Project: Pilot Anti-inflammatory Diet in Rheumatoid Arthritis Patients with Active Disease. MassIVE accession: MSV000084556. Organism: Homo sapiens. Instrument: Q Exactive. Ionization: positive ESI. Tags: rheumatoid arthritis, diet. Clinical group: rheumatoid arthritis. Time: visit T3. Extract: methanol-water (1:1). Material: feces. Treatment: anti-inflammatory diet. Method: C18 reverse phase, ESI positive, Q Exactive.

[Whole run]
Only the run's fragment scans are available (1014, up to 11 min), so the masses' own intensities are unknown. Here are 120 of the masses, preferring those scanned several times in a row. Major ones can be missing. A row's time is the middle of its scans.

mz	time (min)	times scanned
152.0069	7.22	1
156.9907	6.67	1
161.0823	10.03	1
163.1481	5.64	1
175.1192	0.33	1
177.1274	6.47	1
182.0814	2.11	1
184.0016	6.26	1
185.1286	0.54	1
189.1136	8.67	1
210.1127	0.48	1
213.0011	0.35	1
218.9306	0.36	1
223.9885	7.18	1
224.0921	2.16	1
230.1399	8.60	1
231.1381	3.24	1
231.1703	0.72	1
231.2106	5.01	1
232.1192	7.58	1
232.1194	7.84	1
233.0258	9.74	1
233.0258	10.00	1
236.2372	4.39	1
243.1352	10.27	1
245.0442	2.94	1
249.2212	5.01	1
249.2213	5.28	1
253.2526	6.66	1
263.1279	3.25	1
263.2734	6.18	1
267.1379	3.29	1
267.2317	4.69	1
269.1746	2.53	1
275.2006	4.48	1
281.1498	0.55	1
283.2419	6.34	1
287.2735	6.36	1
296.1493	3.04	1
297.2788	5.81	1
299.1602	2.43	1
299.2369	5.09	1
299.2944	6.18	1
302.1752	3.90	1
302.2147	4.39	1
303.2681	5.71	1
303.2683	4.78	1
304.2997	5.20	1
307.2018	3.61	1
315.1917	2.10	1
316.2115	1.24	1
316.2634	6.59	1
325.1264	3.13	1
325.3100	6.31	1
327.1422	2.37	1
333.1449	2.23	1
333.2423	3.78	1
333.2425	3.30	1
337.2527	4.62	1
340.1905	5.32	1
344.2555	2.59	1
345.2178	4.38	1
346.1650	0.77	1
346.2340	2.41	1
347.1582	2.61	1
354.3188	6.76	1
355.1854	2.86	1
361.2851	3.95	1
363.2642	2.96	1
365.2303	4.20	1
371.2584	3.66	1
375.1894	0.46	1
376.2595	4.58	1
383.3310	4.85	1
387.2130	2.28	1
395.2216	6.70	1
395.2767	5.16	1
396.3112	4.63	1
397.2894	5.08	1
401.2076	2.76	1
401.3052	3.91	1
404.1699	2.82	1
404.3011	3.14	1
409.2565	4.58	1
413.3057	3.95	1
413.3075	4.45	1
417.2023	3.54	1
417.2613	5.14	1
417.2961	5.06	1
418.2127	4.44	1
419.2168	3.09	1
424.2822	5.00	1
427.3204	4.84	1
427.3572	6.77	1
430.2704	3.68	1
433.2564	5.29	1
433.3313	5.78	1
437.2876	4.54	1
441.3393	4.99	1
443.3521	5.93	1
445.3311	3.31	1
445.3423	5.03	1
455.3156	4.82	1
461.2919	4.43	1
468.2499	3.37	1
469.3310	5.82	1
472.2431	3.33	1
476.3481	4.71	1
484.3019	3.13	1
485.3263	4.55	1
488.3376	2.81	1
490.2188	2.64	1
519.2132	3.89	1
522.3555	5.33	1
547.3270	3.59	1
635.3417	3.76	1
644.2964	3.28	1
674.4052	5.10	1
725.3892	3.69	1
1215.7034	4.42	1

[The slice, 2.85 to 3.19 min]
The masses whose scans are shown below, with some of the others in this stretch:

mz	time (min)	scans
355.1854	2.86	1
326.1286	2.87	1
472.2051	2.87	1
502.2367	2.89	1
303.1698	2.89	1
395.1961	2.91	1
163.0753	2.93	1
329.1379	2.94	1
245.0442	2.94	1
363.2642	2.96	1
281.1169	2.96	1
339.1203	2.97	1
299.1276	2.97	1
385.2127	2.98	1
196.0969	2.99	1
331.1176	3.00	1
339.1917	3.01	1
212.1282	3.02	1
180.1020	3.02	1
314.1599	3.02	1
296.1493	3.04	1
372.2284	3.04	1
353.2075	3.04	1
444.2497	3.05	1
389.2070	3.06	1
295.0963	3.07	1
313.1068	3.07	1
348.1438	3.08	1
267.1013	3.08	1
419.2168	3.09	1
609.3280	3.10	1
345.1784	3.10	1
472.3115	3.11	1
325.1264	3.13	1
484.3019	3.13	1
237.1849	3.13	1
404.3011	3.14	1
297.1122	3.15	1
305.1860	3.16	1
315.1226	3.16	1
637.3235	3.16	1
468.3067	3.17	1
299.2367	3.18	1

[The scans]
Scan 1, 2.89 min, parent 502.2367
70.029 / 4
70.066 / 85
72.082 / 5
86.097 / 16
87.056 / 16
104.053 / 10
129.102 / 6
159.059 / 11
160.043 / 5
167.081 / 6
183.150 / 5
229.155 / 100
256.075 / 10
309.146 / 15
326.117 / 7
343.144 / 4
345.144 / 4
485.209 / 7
Ranked ion formulas (unconfirmed): C26H36N3O5S+ 0.78. If C26H36N3O5S+: assigned ions: 326.117 C14H20N3O4S+, 309.146 C15H21N2O5+, 229.155 C11H21N2O3+, 183.150 C10H19N2O+, 167.081 C8H11N2O2+, 160.043 C6H10NO2S+, 159.059 C6H11N2OS+, 129.102 C6H13N2O+, 104.053 C4H10NS+, 87.056 C3H7N2O+, 86.097 C5H12N+, 72.082 C4H10N+, 70.066 C4H8N+, 70.029 C3H4NO+.

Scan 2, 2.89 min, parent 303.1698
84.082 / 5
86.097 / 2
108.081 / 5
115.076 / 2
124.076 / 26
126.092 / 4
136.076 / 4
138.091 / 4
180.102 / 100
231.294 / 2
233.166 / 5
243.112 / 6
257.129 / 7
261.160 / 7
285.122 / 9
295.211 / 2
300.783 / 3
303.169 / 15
Best ion formula, uncertain: C17H23N2O3+. Estimated probability 0.53.
Peaks:
- m/z 303.169 precursor
- m/z 261.160 C15H21N2O2+
- m/z 257.129 C15H17N2O2+
- m/z 233.166 C14H21N2O+
- m/z 180.102 C10H14NO2+
- m/z 126.092 C7H12NO+
- m/z 124.076 C7H10NO+
- m/z 108.081 C7H10N+
- m/z 84.082 C5H10N+

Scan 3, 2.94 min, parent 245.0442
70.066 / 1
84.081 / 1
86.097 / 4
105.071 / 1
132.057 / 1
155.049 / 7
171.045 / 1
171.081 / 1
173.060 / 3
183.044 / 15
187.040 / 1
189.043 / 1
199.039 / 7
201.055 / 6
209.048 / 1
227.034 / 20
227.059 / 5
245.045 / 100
Precursor loses H2O to 227.034, CO2 to 201.055, CH2O2 to 199.039. By mass alone: 84.081 C5H10N+.

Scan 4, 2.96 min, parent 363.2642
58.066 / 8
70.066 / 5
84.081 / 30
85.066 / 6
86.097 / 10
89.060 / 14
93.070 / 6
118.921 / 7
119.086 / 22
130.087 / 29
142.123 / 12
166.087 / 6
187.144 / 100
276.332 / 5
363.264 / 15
Formula only (level 4): C21H34N2O3, [M+H]+.
Peaks:
- m/z 363.264 precursor
- m/z 187.144 C9H19N2O2+
- m/z 166.087 C9H12NO2+
- m/z 142.123 C8H16NO+
- m/z 130.087 C6H12NO2+
- m/z 119.086 C9H11+
- m/z 93.070 C7H9+
- m/z 86.097 C5H12N+
- m/z 85.066 C5H9O+
- m/z 84.081 C5H10N+
- m/z 70.066 C4H8N+
- m/z 58.066 C3H8N+

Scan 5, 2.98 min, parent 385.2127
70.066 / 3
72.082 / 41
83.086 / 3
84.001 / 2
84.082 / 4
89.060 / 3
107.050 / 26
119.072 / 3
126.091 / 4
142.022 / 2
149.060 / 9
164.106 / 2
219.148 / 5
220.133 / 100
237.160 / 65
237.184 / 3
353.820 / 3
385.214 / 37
Ion formula C22H29N2O4+; adduct and structure open. Estimated probability 0.92.
Peaks:
- m/z 385.214 precursor
- m/z 237.160 C13H21N2O2+
- m/z 220.133 C13H18NO2+
- m/z 149.060 C9H9O2+
- m/z 126.091 C7H12NO+
- m/z 107.050 C7H7O+
- m/z 84.082 C5H10N+
- m/z 72.082 C4H10N+

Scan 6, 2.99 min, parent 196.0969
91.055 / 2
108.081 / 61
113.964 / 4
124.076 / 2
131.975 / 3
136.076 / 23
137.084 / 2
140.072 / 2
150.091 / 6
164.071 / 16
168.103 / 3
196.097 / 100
Ion formula C10H14NO3+; adduct and structure open. Estimated probability 0.98.
Peaks:
- m/z 196.097 precursor
- m/z 168.103 C9H14NO2+
- m/z 164.071 C9H10NO2+
- m/z 150.091 C9H12NO+
- m/z 136.076 C8H10NO+
- m/z 108.081 C7H10N+

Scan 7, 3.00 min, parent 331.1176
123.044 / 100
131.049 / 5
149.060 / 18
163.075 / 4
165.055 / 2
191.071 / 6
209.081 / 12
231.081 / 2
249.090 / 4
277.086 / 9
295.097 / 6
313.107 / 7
[M+H]+ of C18H18O6; best candidate, uncertain: 3,4-bis[(3,4-dihydroxyphenyl)methyl]oxolan-2-one, O=C1OCC(Cc2ccc(O)c(O)c2)C1Cc1ccc(O)c(O)c1. Estimated probability 0.54. Likely class: Furanoid lignans.
Peaks:
- m/z 295.097 C18H15O4+
- m/z 277.086 C18H13O3+
- m/z 209.081 C11H13O4+
- m/z 191.071 C11H11O3+
- m/z 163.075 C10H11O2+
- m/z 149.060 C9H9O2+
- m/z 131.049 C9H7O+
- m/z 123.044 C7H7O2+
Chance of each structure for C18H18O6 [M+H]+:
- 54% 3,4-bis[(3,4-dihydroxyphenyl)methyl]oxolan-2-one, O=C1OCC(Cc2ccc(O)c(O)c2)C1Cc1ccc(O)c(O)c1
- 6% 4,4-bis[(3,4-dihydroxyphenyl)methyl]oxolan-2-one, O=C1CC(Cc2ccc(O)c(O)c2)(Cc2ccc(O)c(O)c2)CO1
- 40% other

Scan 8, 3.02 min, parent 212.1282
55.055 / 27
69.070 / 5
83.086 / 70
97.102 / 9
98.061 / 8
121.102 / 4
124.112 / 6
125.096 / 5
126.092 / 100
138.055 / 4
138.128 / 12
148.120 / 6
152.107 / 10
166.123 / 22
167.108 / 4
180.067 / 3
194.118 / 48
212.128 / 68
Likely formula C11H17NO3 ([M+H]+, ion C11H18NO3+). Estimated probability 0.86.
Peaks:
- m/z 212.128 precursor
- m/z 194.118 C11H16NO2+
- m/z 166.123 C10H16NO+
- m/z 152.107 C9H14NO+
- m/z 138.128 C9H16N+
- m/z 126.092 C7H12NO+
- m/z 125.096 C8H13O+
- m/z 124.112 C8H14N+
- m/z 98.061 C5H8NO+
- m/z 97.102 C7H13+
- m/z 83.086 C6H11+
- m/z 69.070 C5H9+
- m/z 55.055 C4H7+

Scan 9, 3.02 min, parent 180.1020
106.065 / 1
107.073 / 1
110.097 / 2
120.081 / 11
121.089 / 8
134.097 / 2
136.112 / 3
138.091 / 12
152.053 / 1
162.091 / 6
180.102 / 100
Ion formula C10H14NO2+; adduct and structure open. Estimated probability 0.99.
Peaks:
- m/z 180.102 precursor
- m/z 162.091 C10H12NO+
- m/z 138.091 C8H12NO+
- m/z 136.112 C9H14N+
- m/z 134.097 C9H12N+
- m/z 121.089 C8H11N+•
- m/z 120.081 C8H10N+
- m/z 110.097 C7H12N+
- m/z 106.065 C7H8N+

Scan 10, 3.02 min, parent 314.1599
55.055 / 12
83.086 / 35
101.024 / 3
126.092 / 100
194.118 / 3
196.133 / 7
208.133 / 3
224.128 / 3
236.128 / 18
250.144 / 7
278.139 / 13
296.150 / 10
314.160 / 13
Ion formula C15H24NO6+; adduct and structure open. Estimated probability 0.97. Likely class: Carboxylic acids and derivatives.
Peaks:
- m/z 314.160 precursor
- m/z 296.150 C15H22NO5+
- m/z 278.139 C15H20NO4+
- m/z 250.144 C14H20NO3+
- m/z 236.128 C13H18NO3+
- m/z 196.133 C11H18NO2+
- m/z 126.092 C7H12NO+
- m/z 83.086 C6H11+
- m/z 55.055 C4H7+

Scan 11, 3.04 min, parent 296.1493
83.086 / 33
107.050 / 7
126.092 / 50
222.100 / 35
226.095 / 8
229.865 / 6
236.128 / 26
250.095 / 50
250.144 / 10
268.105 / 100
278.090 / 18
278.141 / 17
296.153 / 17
Best ion formula, uncertain: C15H22NO5+.

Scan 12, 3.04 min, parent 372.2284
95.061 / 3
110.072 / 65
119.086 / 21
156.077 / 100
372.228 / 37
Likely formula C21H29N3O3 ([M+H]+, ion C21H30N3O3+). Estimated probability 0.87. Likely class: Carboxylic acids and derivatives.
Peaks:
- m/z 372.228 precursor
- m/z 156.077 C6H10N3O2+
- m/z 119.086 C9H11+
- m/z 110.072 C5H8N3+

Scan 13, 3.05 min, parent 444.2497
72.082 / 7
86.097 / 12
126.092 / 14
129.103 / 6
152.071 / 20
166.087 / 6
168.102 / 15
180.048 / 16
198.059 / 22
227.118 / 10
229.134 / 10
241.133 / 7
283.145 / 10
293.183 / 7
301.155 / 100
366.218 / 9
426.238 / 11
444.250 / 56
Likely formula C24H33N3O5 ([M+H]+, ion C24H34N3O5+). Estimated probability 0.82.
Peaks:
- m/z 444.250 precursor
- m/z 366.218 C22H28N3O2+
- m/z 301.155 C17H21N2O3+
- m/z 283.145 C17H19N2O2+
- m/z 229.134 C14H17N2O+
- m/z 227.118 C14H15N2O+
- m/z 168.102 C9H14NO2+
- m/z 166.087 C9H12NO2+
- m/z 152.071 C8H10NO2+
- m/z 129.103 C6H13N2O+
- m/z 126.092 C7H12NO+
- m/z 86.097 C5H12N+
- m/z 72.082 C4H10N+

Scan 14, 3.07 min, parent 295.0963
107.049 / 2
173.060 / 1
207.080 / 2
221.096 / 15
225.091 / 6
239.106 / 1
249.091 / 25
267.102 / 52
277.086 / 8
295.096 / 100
Appears at about the same time as scan 7, and together they fit one molecule, C18H18O6, as [M+H]+ there and [M+H-2H2O]+ here. That would make the ion C18H15O4+.
Peaks:
- m/z 295.096 precursor
- m/z 277.086 C18H13O3+
- m/z 267.102 C17H15O3+
- m/z 249.091 C17H13O2+
- m/z 225.091 C15H13O2+
- m/z 221.096 C16H13O+
- m/z 207.080 C15H11O+

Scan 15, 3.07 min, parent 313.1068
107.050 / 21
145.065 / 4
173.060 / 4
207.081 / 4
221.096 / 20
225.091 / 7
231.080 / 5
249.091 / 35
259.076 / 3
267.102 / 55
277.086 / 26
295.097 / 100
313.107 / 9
Elutes with scan 7, and together they fit one molecule, C18H18O6, as [M+H]+ there and [M+H-H2O]+ here. That would make the ion C18H17O5+.
Peaks:
- m/z 313.107 precursor
- m/z 295.097 C18H15O4+
- m/z 277.086 C18H13O3+
- m/z 267.102 C17H15O3+
- m/z 249.091 C17H13O2+
- m/z 231.080 C17H11O+
- m/z 225.091 C15H13O2+
- m/z 221.096 C16H13O+
- m/z 207.081 C15H11O+
- m/z 107.050 C7H7O+

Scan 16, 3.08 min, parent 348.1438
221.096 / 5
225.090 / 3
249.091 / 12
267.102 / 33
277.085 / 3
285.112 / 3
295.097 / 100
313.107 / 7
Likely formula C18H18O6 ([M+NH4]+, ion C18H22NO6+). Estimated probability 0.98.
Peaks:
- m/z 313.107 C18H17O5+
- m/z 295.097 C18H15O4+
- m/z 267.102 C17H15O3+
- m/z 249.091 C17H13O2+
- m/z 221.096 C16H13O+
Chance of each structure for C18H18O6 [M+NH4]+:
- 9% O=C(O)CCc1ccc(O)c(-c2cc(CCC(=O)O)ccc2O)c1
- 4% 2,2-bis(3-hydroxyphenyl)hexanedioic acid, O=C(O)CCCC(C(=O)O)(c1cccc(O)c1)c1cccc(O)c1
- 3% O=C(O)CCc1cccc(O)c1-c1c(O)cccc1CCC(=O)O (in silico)
- 84% other

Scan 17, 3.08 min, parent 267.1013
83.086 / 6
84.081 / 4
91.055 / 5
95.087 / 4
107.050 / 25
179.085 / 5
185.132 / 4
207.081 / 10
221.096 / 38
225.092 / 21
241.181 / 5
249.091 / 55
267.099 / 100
Precursor loses H2O to 249.091, C2H2O to 225.092, CH2O2 to 221.096, C2H4O2 to 207.081. By mass alone: 107.050 C7H7O+, 91.055 C7H7+, 84.081 C5H10N+, 83.086 C6H11+.

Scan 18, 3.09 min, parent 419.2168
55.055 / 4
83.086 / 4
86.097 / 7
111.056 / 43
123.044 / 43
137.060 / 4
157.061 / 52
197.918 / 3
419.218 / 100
By mass alone: 157.061 C6H9N2O3+, 123.044 C7H7O2+, 111.056 C5H7N2O+, 86.097 C5H12N+, 83.086 C6H11+, 55.055 C4H7+. Ranked ion formulas (unconfirmed): C22H31N2O6+ 0.14.

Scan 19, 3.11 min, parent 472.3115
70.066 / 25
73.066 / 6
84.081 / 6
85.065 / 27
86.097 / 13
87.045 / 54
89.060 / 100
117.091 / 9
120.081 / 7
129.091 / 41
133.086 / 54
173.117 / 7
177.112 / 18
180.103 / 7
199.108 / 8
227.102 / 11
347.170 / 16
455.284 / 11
Ion formula C21H46NO10+; adduct and structure open. Estimated probability 1.00. Likely class: Organooxygen compounds.
Peaks:
- m/z 180.103 C10H14NO2+
- m/z 177.112 C8H17O4+
- m/z 173.117 C9H17O3+
- m/z 133.086 C6H13O3+
- m/z 129.091 C7H13O2+
- m/z 117.091 C6H13O2+
- m/z 89.060 C4H9O2+
- m/z 87.045 C4H7O2+
- m/z 85.065 C5H9O+
- m/z 73.066 C4H9O+

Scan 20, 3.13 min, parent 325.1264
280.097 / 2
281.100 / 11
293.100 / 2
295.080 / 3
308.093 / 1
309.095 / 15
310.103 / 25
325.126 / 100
Ranked ion formulas (unconfirmed): C14H22NaO7+ 0.09.

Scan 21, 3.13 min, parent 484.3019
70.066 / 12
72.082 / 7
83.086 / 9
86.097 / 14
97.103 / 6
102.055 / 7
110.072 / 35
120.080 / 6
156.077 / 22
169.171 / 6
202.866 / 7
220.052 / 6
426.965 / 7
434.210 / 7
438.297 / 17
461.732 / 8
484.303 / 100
Likely formula C24H41N3O7 ([M+H]+, ion C24H42N3O7+). Estimated probability 0.77. Likely class: Carboxylic acids and derivatives. This scan alone may not settle the call.
Peaks:
- m/z 484.303 precursor
- m/z 438.297 C23H40N3O5+
- m/z 220.052 C15H8O2+•
- m/z 169.171 C10H21N2+
- m/z 156.077 C6H10N3O2+
- m/z 120.080 C8H10N+
- m/z 110.072 C5H8N3+
- m/z 102.055 C4H8NO2+
- m/z 86.097 C5H12N+
- m/z 83.086 C6H11+
- m/z 72.082 C4H10N+
- m/z 70.066 C4H8N+

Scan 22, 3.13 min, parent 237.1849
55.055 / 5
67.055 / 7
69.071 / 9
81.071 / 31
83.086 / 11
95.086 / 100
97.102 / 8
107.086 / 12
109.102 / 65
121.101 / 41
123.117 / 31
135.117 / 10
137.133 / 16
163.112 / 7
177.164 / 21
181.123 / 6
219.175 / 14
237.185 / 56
Ion formula C15H25O2+; adduct and structure open. Estimated probability 1.00.
Peaks:
- m/z 237.185 precursor
- m/z 219.175 C15H23O+
- m/z 181.123 C11H17O2+
- m/z 177.164 C13H21+
- m/z 163.112 C11H15O+
- m/z 137.133 C10H17+
- m/z 135.117 C10H15+
- m/z 123.117 C9H15+
- m/z 121.101 C9H13+
- m/z 109.102 C8H13+
- m/z 107.086 C8H11+
- m/z 97.102 C7H13+
- m/z 95.086 C7H11+
- m/z 83.086 C6H11+
- m/z 81.071 C6H9+
- m/z 69.071 C5H9+
- m/z 67.055 C5H7+
- m/z 55.055 C4H7+

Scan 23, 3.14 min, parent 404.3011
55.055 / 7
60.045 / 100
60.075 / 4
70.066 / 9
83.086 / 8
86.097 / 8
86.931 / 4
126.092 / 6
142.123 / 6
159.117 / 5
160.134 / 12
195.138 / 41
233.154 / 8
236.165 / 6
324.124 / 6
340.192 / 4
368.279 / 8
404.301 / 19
By mass alone: 160.134 C8H18NO2+, 142.123 C8H16NO+, 126.092 C7H12NO+, 86.097 C5H12N+, 83.086 C6H11+, 70.066 C4H8N+.

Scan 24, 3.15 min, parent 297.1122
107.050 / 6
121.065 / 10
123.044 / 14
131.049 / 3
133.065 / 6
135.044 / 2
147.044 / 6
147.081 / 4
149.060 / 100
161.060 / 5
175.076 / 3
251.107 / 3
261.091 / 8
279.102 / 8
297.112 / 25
Ion formula C18H17O4+; adduct and structure open. Estimated probability 1.00.
Peaks:
- m/z 297.112 precursor
- m/z 279.102 C18H15O3+
- m/z 261.091 C18H13O2+
- m/z 161.060 C10H9O2+
- m/z 149.060 C9H9O2+
- m/z 147.044 C9H7O2+
- m/z 133.065 C9H9O+
- m/z 123.044 C7H7O2+
- m/z 121.065 C8H9O+
- m/z 107.050 C7H7O+

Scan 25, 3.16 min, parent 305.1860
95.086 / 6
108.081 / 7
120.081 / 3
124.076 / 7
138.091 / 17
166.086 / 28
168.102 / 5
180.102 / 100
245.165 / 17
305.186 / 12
Ion formula C17H25N2O3+; adduct and structure open. Estimated probability 0.98.
Peaks:
- m/z 305.186 precursor
- m/z 245.165 C15H21N2O+
- m/z 180.102 C10H14NO2+
- m/z 168.102 C9H14NO2+
- m/z 166.086 C9H12NO2+
- m/z 138.091 C8H12NO+
- m/z 124.076 C7H10NO+
- m/z 108.081 C7H10N+
- m/z 95.086 C7H11+

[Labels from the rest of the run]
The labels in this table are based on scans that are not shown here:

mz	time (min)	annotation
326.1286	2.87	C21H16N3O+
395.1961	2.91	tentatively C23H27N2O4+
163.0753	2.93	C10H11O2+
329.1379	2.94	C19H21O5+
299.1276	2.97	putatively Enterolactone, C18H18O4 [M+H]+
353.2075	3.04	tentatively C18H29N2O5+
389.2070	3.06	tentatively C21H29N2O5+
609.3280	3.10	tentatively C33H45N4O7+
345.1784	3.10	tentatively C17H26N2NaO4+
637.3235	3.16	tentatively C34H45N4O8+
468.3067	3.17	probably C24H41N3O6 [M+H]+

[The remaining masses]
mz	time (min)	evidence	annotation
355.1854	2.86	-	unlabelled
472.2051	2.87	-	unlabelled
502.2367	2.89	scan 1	unlabelled
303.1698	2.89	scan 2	tentatively C17H23N2O3+
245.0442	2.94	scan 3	unlabelled
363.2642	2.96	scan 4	probably C21H34N2O3 [M+H]+
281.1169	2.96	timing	probably [M+H-H2O]+ of the molecule that gives 299.1276 (putatively Enterolactone)
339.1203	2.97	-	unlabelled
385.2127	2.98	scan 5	C22H29N2O4+
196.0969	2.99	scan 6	C10H14NO3+
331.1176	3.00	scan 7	tentatively 3,4-bis[(3,4-dihydroxyphenyl)methyl]oxolan-2-one, C18H18O6 [M+H]+
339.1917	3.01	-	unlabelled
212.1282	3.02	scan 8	probably C11H17NO3 [M+H]+
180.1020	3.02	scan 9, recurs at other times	C10H14NO2+ (perhaps background, or a peak's tail)
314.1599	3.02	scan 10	C15H24NO6+
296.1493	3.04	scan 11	tentatively C15H22NO5+
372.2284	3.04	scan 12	probably C21H29N3O3 [M+H]+
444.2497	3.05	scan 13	probably C24H33N3O5 [M+H]+
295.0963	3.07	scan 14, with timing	probably [M+H-2H2O]+ of the molecule that gives 331.1176 (C18H18O6)
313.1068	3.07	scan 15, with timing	probably [M+H-H2O]+ of the molecule that gives 331.1176 (C18H18O6)
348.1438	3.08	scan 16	probably C18H18O6 [M+NH4]+
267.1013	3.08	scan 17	unlabelled
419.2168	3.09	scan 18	unlabelled
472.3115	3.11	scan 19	C21H46NO10+
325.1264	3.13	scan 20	unlabelled
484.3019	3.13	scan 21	probably C24H41N3O7 [M+H]+
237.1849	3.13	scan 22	C15H25O2+
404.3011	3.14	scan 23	unlabelled
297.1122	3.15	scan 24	C18H17O4+
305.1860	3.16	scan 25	C17H25N2O3+
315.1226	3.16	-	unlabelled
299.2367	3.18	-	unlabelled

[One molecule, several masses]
- At 2.97 min, 2 masses probably come from one molecule, putatively Enterolactone (C18H18O4): 299.1276 [M+H]+ and 281.1169 [M+H-H2O]+.
- At 3.00 min, 3 masses probably come from one molecule, tentatively 3,4-bis[(3,4-dihydroxyphenyl)methyl]oxolan-2-one (C18H18O6): 331.1176 [M+H]+, 313.1068 [M+H-H2O]+ and 295.0963 [M+H-2H2O]+.